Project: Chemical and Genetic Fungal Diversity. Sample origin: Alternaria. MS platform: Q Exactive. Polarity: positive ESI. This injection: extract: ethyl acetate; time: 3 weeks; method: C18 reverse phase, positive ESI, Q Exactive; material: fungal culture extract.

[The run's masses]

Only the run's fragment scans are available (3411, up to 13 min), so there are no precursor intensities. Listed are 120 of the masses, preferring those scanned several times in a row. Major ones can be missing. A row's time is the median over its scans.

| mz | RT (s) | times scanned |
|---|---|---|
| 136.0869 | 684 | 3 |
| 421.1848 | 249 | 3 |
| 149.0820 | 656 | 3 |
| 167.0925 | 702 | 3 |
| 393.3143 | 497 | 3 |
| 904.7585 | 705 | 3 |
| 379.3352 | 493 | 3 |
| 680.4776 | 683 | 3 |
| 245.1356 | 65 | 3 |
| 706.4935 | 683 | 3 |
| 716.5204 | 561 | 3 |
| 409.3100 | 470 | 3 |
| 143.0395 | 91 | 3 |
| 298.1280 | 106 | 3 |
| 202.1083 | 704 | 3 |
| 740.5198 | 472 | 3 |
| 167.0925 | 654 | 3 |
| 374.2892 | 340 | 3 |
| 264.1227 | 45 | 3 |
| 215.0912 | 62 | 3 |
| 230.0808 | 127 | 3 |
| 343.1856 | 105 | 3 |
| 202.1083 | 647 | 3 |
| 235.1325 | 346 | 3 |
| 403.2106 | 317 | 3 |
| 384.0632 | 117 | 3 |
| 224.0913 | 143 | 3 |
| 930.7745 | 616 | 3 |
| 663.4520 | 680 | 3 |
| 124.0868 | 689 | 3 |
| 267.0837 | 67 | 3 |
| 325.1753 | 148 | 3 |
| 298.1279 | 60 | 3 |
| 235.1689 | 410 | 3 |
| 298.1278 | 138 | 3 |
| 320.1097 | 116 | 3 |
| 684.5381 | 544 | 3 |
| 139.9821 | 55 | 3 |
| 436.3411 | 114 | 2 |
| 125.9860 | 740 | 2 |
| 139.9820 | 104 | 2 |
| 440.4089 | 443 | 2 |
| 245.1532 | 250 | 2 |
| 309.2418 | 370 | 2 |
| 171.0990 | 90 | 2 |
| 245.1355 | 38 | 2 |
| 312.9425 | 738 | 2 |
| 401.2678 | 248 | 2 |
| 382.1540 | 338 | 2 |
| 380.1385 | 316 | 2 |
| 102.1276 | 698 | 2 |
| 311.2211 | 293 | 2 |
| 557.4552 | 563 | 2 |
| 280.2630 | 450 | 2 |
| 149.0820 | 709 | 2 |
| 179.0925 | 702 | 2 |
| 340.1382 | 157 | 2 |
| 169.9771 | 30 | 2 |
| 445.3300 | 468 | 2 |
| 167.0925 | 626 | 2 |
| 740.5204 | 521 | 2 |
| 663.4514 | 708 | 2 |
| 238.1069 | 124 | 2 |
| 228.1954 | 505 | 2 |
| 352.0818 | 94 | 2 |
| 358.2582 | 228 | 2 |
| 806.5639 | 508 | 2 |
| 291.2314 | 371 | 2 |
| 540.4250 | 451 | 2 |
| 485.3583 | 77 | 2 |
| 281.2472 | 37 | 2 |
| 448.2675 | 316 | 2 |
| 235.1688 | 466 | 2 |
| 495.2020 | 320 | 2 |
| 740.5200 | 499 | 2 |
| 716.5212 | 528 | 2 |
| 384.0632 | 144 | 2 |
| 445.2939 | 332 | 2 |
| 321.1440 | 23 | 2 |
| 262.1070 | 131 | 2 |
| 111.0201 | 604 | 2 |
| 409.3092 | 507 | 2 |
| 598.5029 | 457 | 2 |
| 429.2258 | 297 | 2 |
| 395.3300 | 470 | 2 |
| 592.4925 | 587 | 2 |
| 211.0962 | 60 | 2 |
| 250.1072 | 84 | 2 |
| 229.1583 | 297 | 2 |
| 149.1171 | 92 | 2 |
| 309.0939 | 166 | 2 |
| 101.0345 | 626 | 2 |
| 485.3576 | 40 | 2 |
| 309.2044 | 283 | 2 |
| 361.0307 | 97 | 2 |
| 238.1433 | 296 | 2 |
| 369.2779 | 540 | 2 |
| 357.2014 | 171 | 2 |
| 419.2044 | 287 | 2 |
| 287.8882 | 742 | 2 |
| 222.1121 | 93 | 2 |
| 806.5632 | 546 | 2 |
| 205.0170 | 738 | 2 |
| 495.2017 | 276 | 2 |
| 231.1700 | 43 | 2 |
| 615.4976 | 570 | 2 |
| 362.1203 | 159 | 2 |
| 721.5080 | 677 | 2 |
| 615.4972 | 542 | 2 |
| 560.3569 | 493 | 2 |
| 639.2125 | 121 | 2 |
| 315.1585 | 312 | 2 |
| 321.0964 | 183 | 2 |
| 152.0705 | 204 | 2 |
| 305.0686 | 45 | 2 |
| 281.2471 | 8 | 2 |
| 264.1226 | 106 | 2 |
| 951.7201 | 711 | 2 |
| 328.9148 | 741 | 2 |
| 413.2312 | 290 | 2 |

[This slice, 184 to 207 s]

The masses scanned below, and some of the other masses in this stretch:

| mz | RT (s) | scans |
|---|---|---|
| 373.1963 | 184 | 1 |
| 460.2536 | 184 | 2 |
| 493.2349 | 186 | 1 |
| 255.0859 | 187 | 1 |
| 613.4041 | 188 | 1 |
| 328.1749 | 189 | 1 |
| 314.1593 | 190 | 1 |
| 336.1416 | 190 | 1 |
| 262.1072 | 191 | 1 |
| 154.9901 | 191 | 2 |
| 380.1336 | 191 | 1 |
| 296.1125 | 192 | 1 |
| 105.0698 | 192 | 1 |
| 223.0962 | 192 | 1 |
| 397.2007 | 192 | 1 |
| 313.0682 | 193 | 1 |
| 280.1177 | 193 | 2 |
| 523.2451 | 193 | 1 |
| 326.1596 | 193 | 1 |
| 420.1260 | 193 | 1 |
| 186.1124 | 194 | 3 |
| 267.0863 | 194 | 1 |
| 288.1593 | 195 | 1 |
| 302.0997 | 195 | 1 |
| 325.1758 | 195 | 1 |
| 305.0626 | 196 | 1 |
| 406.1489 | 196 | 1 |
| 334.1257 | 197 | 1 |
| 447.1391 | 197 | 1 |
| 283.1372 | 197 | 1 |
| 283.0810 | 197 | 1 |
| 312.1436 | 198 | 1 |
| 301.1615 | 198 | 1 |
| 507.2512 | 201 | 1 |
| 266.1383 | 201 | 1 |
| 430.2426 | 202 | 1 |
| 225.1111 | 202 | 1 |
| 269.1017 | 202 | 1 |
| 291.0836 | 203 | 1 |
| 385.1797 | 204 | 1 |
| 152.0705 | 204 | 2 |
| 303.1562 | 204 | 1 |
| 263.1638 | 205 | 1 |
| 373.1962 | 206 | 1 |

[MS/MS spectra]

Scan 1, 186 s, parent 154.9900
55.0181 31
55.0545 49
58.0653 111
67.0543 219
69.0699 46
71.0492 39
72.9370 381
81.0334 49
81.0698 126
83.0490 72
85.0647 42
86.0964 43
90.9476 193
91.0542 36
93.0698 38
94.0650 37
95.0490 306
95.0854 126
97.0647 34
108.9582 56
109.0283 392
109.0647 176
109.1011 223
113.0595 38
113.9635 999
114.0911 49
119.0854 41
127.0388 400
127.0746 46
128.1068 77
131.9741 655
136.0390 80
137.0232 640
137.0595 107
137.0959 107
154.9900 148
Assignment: Probably not a sample metabolite as such: iron adduct ion, FeC4H7N2O+. Estimated probability 0.93.

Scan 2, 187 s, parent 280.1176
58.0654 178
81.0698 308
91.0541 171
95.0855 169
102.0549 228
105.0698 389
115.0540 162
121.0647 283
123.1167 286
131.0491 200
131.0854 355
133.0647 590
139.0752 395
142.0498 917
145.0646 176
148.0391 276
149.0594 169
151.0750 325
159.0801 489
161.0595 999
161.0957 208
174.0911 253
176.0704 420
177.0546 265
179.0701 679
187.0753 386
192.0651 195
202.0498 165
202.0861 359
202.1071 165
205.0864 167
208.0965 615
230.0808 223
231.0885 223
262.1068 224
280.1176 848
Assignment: Ion formula C14H18NO5+; adduct and structure open. Estimated probability 0.99.
Fragment ions:
280.1176 C14H18NO5+ (precursor)
262.1068 C14H16NO4+
231.0885 C13H13NO3+•
230.0808 C13H12NO3+
208.0965 C11H14NO3+
205.0864 C12H13O3+
202.0861 C12H12NO2+
202.0498 C11H8NO3+
192.0651 C10H10NO3+
187.0753 C12H11O2+
179.0701 C10H11O3+
177.0546 C10H9O3+
176.0704 C10H10NO2+
174.0911 C11H12NO+
161.0957 C11H13O+
161.0595 C10H9O2+
159.0801 C11H11O+
151.0750 C9H11O2+
149.0594 C9H9O2+
148.0391 C8H6NO2+
145.0646 C10H9O+
142.0498 C6H8NO3+
139.0752 C8H11O2+
133.0647 C9H9O+
131.0854 C10H11+
131.0491 C9H7O+
123.1167 C9H15+
121.0647 C8H9O+
115.0540 C9H7+
105.0698 C8H9+
102.0549 C4H8NO2+
95.0855 C7H11+
91.0541 C7H7+
81.0698 C6H9+
58.0654 C3H8N+

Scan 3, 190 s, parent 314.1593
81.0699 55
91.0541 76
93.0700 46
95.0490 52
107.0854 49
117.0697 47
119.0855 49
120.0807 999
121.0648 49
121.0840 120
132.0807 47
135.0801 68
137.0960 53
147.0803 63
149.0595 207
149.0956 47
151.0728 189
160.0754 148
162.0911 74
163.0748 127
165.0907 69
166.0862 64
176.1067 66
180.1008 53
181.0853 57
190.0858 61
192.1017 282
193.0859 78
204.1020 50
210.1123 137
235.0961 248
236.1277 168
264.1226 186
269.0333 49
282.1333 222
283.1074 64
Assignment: Likely formula C15H23NO6 ([M+H]+, ion C15H24NO6+). Estimated probability 0.84.
Fragment ions:
282.1333 C14H20NO5+
264.1226 C14H18NO4+
236.1277 C13H18NO3+
235.0961 C13H15O4+
210.1123 C11H16NO3+
204.1020 C12H14NO2+
193.0859 C11H13O3+
192.1017 C11H14NO2+
181.0853 C10H13O3+
180.1008 C10H14NO2+
176.1067 C11H14NO+
166.0862 C9H12NO2+
165.0907 C10H13O2+
163.0748 C10H11O2+
162.0911 C10H12NO+
160.0754 C10H10NO+
149.0956 C10H13O+
149.0595 C9H9O2+
147.0803 C10H11O+
137.0960 C9H13O+
135.0801 C9H11O+
132.0807 C9H10N+
121.0648 C8H9O+
120.0807 C8H10N+
119.0855 C9H11+
117.0697 C9H9+
107.0854 C8H11+
95.0490 C6H7O+
93.0700 C7H9+
91.0541 C7H7+
81.0699 C6H9+

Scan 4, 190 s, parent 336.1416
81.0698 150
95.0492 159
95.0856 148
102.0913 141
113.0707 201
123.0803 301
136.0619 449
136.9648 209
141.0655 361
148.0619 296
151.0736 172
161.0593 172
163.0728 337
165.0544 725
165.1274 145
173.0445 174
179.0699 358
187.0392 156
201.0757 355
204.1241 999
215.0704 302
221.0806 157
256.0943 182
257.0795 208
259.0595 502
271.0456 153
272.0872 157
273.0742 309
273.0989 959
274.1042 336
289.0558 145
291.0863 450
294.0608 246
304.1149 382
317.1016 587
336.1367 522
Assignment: Elutes with scan 3, and the two masses fit one molecule, C15H23NO6, as [M+H]+ there and [M+Na]+ here. Without that clue: Losses from the precursor: CH4O to 304.1149. Low-mass fragments fit 173.0445 C7H9O5+, 165.1274 C11H17O+, 148.0619 C6H6N5+, 141.0655 C6H9N2O2+, 136.0619 C5H6N5+, 123.0803 C8H11O+, 113.0707 C5H9N2O+, 102.0913 C5H12NO+, 95.0856 C7H11+, 95.0492 C6H7O+, 81.0698 C6H9+. Formula: undetermined. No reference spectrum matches.

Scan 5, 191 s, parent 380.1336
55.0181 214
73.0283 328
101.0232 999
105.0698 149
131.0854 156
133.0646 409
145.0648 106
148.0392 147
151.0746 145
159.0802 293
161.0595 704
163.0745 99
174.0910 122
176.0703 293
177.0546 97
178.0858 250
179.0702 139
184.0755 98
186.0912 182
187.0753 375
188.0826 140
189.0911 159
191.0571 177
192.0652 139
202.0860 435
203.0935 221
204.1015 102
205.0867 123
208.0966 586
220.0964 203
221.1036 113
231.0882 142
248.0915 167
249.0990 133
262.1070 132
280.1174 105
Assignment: Likely formula C18H21NO8 ([M+H]+, ion C18H22NO8+). Estimated probability 0.79.
Fragment ions:
280.1174 C14H18NO5+
262.1070 C14H16NO4+
249.0990 C13H15NO4+•
248.0915 C13H14NO4+
231.0882 C13H13NO3+•
221.1036 C12H15NO3+•
220.0964 C12H14NO3+
208.0966 C11H14NO3+
204.1015 C12H14NO2+
203.0935 C12H13NO2+•
202.0860 C12H12NO2+
192.0652 C10H10NO3+
191.0571 C10H9NO3+•
189.0911 C12H13O2+
188.0826 C12H12O2+•
187.0753 C12H11O2+
186.0912 C12H12NO+
184.0755 C12H10NO+
179.0702 C10H11O3+
178.0858 C10H12NO2+
177.0546 C10H9O3+
176.0703 C10H10NO2+
174.0910 C11H12NO+
163.0745 C10H11O2+
161.0595 C10H9O2+
159.0802 C11H11O+
151.0746 C9H11O2+
148.0392 C8H6NO2+
145.0648 C10H9O+
133.0646 C9H9O+
131.0854 C10H11+
105.0698 C8H9+
101.0232 C4H5O3+
73.0283 C3H5O2+
55.0181 C3H3O+
Chance of each structure for C18H21NO8 [M+H]+:
13% CCC=C1C=CC(=O)C(OC(=O)CCC(=O)O)C12C(=O)N(OC)C1(C)OC21 (in silico)
87% something else

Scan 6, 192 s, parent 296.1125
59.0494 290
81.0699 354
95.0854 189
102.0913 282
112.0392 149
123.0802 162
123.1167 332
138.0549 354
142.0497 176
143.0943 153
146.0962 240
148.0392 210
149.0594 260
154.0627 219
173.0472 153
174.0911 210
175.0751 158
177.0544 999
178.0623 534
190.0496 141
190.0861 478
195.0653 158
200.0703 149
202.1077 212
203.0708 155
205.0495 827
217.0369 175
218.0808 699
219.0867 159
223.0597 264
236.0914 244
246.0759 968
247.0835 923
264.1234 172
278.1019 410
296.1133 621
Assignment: Ion formula C14H18NO6+; adduct and structure open. Estimated probability 1.00.
Fragment ions:
296.1133 C14H18NO6+ (precursor)
278.1019 C14H16NO5+
247.0835 C13H13NO4+•
246.0759 C13H12NO4+
236.0914 C12H14NO4+
223.0597 C11H11O5+
218.0808 C12H12NO3+
217.0369 C11H7NO4+•
205.0495 C11H9O4+
203.0708 C12H11O3+
200.0703 C12H10NO2+
195.0653 C10H11O4+
190.0861 C11H12NO2+
190.0496 C10H8NO3+
178.0623 C10H10O3+•
177.0544 C10H9O3+
175.0751 C11H11O2+
174.0911 C11H12NO+
173.0472 C10H7NO2+•
154.0627 C8H10O3+•
149.0594 C9H9O2+
148.0392 C8H6NO2+
146.0962 C10H12N+
142.0497 C6H8NO3+
138.0549 C7H8NO2+
123.1167 C9H15+
123.0802 C8H11O+
112.0392 C5H6NO2+
102.0913 C5H12NO+
95.0854 C7H11+
81.0699 C6H9+
59.0494 C3H7O+

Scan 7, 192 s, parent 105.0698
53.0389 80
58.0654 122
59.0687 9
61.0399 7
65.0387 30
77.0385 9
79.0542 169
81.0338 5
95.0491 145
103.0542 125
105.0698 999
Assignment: Ion formula C8H9+; adduct and structure open.

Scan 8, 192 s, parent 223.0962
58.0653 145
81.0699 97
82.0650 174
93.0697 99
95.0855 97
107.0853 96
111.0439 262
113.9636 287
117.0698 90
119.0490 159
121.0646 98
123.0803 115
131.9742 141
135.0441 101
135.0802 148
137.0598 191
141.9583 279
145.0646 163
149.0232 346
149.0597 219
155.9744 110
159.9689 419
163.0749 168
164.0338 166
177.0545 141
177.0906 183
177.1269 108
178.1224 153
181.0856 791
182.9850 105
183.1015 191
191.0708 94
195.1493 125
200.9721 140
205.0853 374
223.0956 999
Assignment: Likely formula C12H14O4 ([M+H]+, ion C12H15O4+). Estimated probability 0.94.
Fragment ions:
223.0956 C12H15O4+ (precursor)
205.0853 C12H13O3+
191.0708 C11H11O3+
181.0856 C10H13O3+
177.0906 C11H13O2+
177.0545 C10H9O3+
163.0749 C10H11O2+
149.0597 C9H9O2+
149.0232 C8H5O3+
145.0646 C10H9O+
137.0598 C8H9O2+
135.0802 C9H11O+
135.0441 C8H7O2+
123.0803 C8H11O+
121.0646 C8H9O+
119.0490 C8H7O+
117.0698 C9H9+
111.0439 C6H7O2+
107.0853 C8H11+
95.0855 C7H11+
93.0697 C7H9+
81.0699 C6H9+

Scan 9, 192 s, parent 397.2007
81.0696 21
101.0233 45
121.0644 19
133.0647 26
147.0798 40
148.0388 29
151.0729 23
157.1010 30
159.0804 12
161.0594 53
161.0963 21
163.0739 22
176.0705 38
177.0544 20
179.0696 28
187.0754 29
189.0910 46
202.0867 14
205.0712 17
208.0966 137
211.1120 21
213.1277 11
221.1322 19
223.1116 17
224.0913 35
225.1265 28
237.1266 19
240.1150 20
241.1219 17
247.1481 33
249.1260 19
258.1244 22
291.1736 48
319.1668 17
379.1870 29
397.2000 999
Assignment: Ion formula probably C24H29O5+. Estimated probability 0.57.
Fragment ions:
397.2000 C24H29O5+ (precursor)
291.1736 C21H23O+
258.1244 C16H18O3+•
247.1481 C19H19+
241.1219 C16H17O2+
240.1150 C16H16O2+•
237.1266 C17H17O+
225.1265 C16H17O+
223.1116 C16H15O+
221.1322 C17H17+
213.1277 C15H17O+
211.1120 C15H15O+
189.0910 C12H13O2+
187.0754 C12H11O2+
179.0696 C10H11O3+
177.0544 C10H9O3+
161.0963 C11H13O+
161.0594 C10H9O2+
159.0804 C11H11O+
157.1010 C12H13+
147.0798 C10H11O+
133.0647 C9H9O+
121.0644 C8H9O+
101.0233 C4H5O3+
81.0696 C6H9+

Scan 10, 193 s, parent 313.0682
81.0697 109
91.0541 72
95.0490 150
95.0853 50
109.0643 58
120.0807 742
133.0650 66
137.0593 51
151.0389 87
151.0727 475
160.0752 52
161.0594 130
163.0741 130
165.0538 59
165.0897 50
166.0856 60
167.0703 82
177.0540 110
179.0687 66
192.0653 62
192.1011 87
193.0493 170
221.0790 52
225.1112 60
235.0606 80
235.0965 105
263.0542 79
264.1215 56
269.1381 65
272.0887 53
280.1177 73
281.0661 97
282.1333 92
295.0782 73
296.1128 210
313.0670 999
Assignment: Low-mass fragments fit 167.0703 C9H11O3+, 120.0807 C8H10N+, 109.0643 C7H9O+, 95.0853 C7H11+, 95.0490 C6H7O+, 91.0541 C7H7+, 81.0697 C6H9+. Formula: undetermined. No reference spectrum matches.

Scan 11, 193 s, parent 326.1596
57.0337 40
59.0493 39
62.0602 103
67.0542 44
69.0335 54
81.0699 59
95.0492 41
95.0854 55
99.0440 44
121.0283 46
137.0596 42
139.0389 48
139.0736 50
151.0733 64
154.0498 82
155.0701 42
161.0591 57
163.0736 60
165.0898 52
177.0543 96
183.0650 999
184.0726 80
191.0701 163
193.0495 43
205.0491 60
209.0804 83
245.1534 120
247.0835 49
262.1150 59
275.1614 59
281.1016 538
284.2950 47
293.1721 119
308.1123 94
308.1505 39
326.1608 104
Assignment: Ion formula probably C16H24NO6+. Estimated probability 0.59.
Fragment ions:
326.1608 C16H24NO6+ (precursor)
281.1016 C14H17O6+
209.0804 C11H13O4+
193.0495 C10H9O4+
191.0701 C11H11O3+
183.0650 C9H11O4+
177.0543 C10H9O3+
165.0898 C10H13O2+
161.0591 C10H9O2+
155.0701 C8H11O3+
154.0498 C7H8NO3+
139.0389 C7H7O3+
137.0596 C8H9O2+
121.0283 C7H5O2+
99.0440 C5H7O2+
95.0854 C7H11+
95.0492 C6H7O+
81.0699 C6H9+
69.0335 C4H5O+
67.0542 C5H7+
62.0602 C2H8NO+
57.0337 C3H5O+

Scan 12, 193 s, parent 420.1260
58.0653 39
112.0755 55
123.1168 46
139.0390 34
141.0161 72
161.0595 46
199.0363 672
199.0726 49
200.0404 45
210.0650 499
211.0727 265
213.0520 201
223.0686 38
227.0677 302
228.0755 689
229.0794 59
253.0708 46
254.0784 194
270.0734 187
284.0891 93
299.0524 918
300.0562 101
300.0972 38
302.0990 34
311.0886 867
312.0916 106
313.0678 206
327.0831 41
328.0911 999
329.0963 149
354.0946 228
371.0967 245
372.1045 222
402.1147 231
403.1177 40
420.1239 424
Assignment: Losses from the precursor: H2O to 402.1147. Low-mass fragments fit 112.0755 C6H10NO+. Ranked ion formulas (unconfirmed): C18H23NNaO9+, score 0.47; C13H27NO12P+, score 0.37. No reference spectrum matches.

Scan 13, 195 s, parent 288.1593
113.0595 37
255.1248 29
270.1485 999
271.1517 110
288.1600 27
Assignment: Likely formula C17H21NO3 ([M+H]+, ion C17H22NO3+). Estimated probability 0.93.
Fragment ions:
288.1600 C17H22NO3+ (precursor)
270.1485 C17H20NO2+

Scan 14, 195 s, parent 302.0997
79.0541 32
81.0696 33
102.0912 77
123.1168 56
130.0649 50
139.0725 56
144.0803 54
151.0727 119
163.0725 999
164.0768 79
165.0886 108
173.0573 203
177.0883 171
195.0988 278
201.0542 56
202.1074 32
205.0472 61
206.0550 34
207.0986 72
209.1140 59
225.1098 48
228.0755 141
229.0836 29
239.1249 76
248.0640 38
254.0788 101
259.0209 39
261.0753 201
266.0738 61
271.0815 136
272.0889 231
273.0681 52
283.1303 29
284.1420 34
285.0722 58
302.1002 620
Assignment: Likely formula C14H17NO5 ([M+Na]+, ion C14H17NNaO5+). Estimated probability 0.76.
Fragment ions:
302.1002 C14H17NNaO5+ (precursor)
285.0722 C14H14NaO5+
272.0889 C13H15NNaO4+
271.0815 C13H14NNaO4+•
261.0753 C14H13O5+
254.0788 C13H13NNaO3+
228.0755 C12H13NaO3+•
205.0472 C9H10NaO4+
201.0542 C12H9O3+
177.0883 C9H14NaO2+
173.0573 C9H10NaO2+
165.0886 C8H14NaO2+
163.0725 C8H12NaO2+
151.0727 C7H12NaO2+
144.0803 C10H10N+
139.0725 C6H12NaO2+
130.0649 C9H8N+
123.1168 C9H15+
102.0912 C5H12NO+
Chance of each structure for C14H17NO5 [M+Na]+:
27% C=C1C(O)C2(C(=O)N1OC)C(=CCC)C=CC(=O)C2O
6% C=C1C2OC3CC(=O)C(O)C2(C(=O)N1OC)C3C=CC
5% C=C1C2OC3(O)CC4OC3C2(C(=O)N1OC)C4C=CC
62% something else

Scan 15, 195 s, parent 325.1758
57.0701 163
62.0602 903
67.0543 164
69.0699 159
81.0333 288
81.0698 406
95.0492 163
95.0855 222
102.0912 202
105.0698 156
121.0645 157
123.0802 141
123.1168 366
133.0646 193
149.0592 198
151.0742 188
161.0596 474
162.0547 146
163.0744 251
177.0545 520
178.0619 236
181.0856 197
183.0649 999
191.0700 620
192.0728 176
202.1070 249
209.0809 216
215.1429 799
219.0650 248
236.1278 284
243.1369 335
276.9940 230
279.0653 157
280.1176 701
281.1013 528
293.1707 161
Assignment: Ion formula probably C16H25N2O5+. A better scan would help confirm this. Estimated probability 0.74.
Fragment ions:
280.1176 C14H18NO5+
236.1278 C13H18NO3+
215.1429 C15H19O+
209.0809 C11H13O4+
202.1070 C9H16NO4+
191.0700 C11H11O3+
183.0649 C9H11O4+
181.0856 C10H13O3+
178.0619 C10H10O3+•
177.0545 C10H9O3+
163.0744 C10H11O2+
162.0547 C9H8NO2+
161.0596 C10H9O2+
151.0742 C9H11O2+
149.0592 C9H9O2+
133.0646 C9H9O+
123.1168 C9H15+
123.0802 C8H11O+
121.0645 C8H9O+
105.0698 C8H9+
102.0912 C5H12NO+
95.0855 C7H11+
95.0492 C6H7O+
81.0698 C6H9+
81.0333 C5H5O+
69.0699 C5H9+
67.0543 C5H7+
62.0602 C2H8NO+
57.0701 C4H9+

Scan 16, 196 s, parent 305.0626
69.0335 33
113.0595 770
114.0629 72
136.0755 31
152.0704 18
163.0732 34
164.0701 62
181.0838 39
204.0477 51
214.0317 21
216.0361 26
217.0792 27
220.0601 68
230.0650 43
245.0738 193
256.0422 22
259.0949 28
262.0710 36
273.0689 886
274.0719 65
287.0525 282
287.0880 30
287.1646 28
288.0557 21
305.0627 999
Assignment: Ion formula C13H14NaO7+; adduct and structure open. Another ion of the same compound would help confirm this.

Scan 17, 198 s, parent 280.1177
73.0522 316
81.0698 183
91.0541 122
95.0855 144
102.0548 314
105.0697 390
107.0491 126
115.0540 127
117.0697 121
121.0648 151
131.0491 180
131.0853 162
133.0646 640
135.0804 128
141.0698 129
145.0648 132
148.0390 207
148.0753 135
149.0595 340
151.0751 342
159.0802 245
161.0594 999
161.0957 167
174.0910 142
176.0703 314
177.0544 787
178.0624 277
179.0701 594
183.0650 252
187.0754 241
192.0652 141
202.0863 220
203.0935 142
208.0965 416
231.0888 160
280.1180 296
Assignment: Ion formula C14H18NO5+; adduct and structure open. Estimated probability 0.99.
Fragment ions:
280.1180 C14H18NO5+ (precursor)
231.0888 C13H13NO3+•
208.0965 C11H14NO3+
203.0935 C12H13NO2+•
202.0863 C12H12NO2+
192.0652 C10H10NO3+
187.0754 C12H11O2+
183.0650 C9H11O4+
179.0701 C10H11O3+
178.0624 C10H10O3+•
177.0544 C10H9O3+
176.0703 C10H10NO2+
174.0910 C11H12NO+
161.0957 C11H13O+
161.0594 C10H9O2+
159.0802 C11H11O+
151.0751 C9H11O2+
149.0595 C9H9O2+
148.0753 C9H10NO+
148.0390 C8H6NO2+
145.0648 C10H9O+
141.0698 C11H9+
135.0804 C9H11O+
133.0646 C9H9O+
131.0853 C10H11+
131.0491 C9H7O+
121.0648 C8H9O+
117.0697 C9H9+
115.0540 C9H7+
107.0491 C7H7O+
105.0697 C8H9+
102.0548 C4H8NO2+
95.0855 C7H11+
91.0541 C7H7+
81.0698 C6H9+

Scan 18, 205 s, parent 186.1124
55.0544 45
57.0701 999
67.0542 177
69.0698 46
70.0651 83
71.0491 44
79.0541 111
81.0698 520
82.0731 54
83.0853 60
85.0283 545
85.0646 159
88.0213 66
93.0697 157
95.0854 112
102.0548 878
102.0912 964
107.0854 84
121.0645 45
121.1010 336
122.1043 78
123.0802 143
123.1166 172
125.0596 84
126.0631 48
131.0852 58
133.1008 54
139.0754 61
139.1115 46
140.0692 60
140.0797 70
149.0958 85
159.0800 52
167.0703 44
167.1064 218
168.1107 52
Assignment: Likely formula C9H15NO3 ([M+H]+, ion C9H16NO3+). Estimated probability 0.83.
Fragment ions:
139.0754 C8H11O2+
125.0596 C7H9O2+
123.0802 C8H11O+
121.0645 C8H9O+
107.0854 C8H11+
102.0912 C5H12NO+
102.0548 C4H8NO2+
95.0854 C7H11+
93.0697 C7H9+
85.0646 C5H9O+
85.0283 C4H5O2+
83.0853 C6H11+
81.0698 C6H9+
79.0541 C6H7+
71.0491 C4H7O+
70.0651 C4H8N+
69.0698 C5H9+
67.0542 C5H7+
57.0701 C4H9+
55.0544 C4H7+
Chance of each structure for C9H15NO3 [M+H]+:
7% CC(=O)CC(=O)NC(=O)CC(C)C (in silico)
6% 2-methyl-N-(3-oxobutanoyl)butanamide, CCC(C)C(=O)NC(=O)CC(C)=O
4% N-(3-oxobutanoyl)pentanamide, CCCCC(=O)NC(=O)CC(C)=O
83% something else

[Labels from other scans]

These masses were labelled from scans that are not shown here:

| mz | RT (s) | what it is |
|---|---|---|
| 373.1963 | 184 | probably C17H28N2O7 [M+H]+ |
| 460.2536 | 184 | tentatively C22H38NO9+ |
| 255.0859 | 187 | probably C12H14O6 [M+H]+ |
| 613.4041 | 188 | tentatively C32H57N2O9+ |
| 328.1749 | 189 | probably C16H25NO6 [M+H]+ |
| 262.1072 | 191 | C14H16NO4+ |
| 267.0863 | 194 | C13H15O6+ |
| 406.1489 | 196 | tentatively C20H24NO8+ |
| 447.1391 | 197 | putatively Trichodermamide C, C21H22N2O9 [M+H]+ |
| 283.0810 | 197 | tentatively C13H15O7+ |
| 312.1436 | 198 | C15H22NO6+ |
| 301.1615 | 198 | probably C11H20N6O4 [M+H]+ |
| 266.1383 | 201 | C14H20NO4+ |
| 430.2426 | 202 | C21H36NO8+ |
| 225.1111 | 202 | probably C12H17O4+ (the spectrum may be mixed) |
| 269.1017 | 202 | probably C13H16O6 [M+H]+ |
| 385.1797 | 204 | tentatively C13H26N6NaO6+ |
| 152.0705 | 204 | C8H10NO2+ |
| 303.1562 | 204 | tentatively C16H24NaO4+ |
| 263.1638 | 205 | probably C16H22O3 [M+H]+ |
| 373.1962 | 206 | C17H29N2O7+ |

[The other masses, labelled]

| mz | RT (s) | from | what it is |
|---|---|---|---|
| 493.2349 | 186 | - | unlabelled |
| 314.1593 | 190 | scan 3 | probably C15H23NO6 [M+H]+ |
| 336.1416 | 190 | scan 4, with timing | probably [M+Na]+ of the molecule that gives 314.1593 (C15H23NO6) |
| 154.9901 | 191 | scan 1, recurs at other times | probably an iron adduct ion (perhaps background, or a peak's tail) |
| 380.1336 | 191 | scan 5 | probably C18H21NO8 [M+H]+ |
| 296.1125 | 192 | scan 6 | C14H18NO6+ |
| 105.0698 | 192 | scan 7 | probably C8H9+ |
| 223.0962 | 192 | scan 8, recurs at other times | probably C12H14O4 [M+H]+ (perhaps background, or a peak's tail) |
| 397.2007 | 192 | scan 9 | tentatively C24H29O5+ |
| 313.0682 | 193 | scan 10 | unlabelled |
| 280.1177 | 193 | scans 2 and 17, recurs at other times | C14H18NO5+ (perhaps background, or a peak's tail) |
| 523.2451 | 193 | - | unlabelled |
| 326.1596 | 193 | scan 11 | tentatively C16H24NO6+ |
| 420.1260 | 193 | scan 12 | unlabelled |
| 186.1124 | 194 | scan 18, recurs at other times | probably C9H15NO3 [M+H]+ (perhaps background, or a peak's tail) |
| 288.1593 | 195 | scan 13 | probably C17H21NO3 [M+H]+ |
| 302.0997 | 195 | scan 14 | probably C14H17NO5 [M+Na]+ |
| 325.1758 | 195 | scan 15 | tentatively C16H25N2O5+ |
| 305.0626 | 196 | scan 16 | probably C13H14NaO7+ |
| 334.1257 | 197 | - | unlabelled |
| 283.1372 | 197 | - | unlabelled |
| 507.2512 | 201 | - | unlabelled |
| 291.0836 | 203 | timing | probably [M+Na]+ of the molecule that gives 269.1017 (C13H16O6) |

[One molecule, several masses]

- At 190 s, 2 masses probably come from one molecule, C15H23NO6: 314.1593 [M+H]+ and 336.1416 [M+Na]+.
- At 202 s, 2 masses probably come from one molecule, C13H16O6: 269.1017 [M+H]+ and 291.0836 [M+Na]+.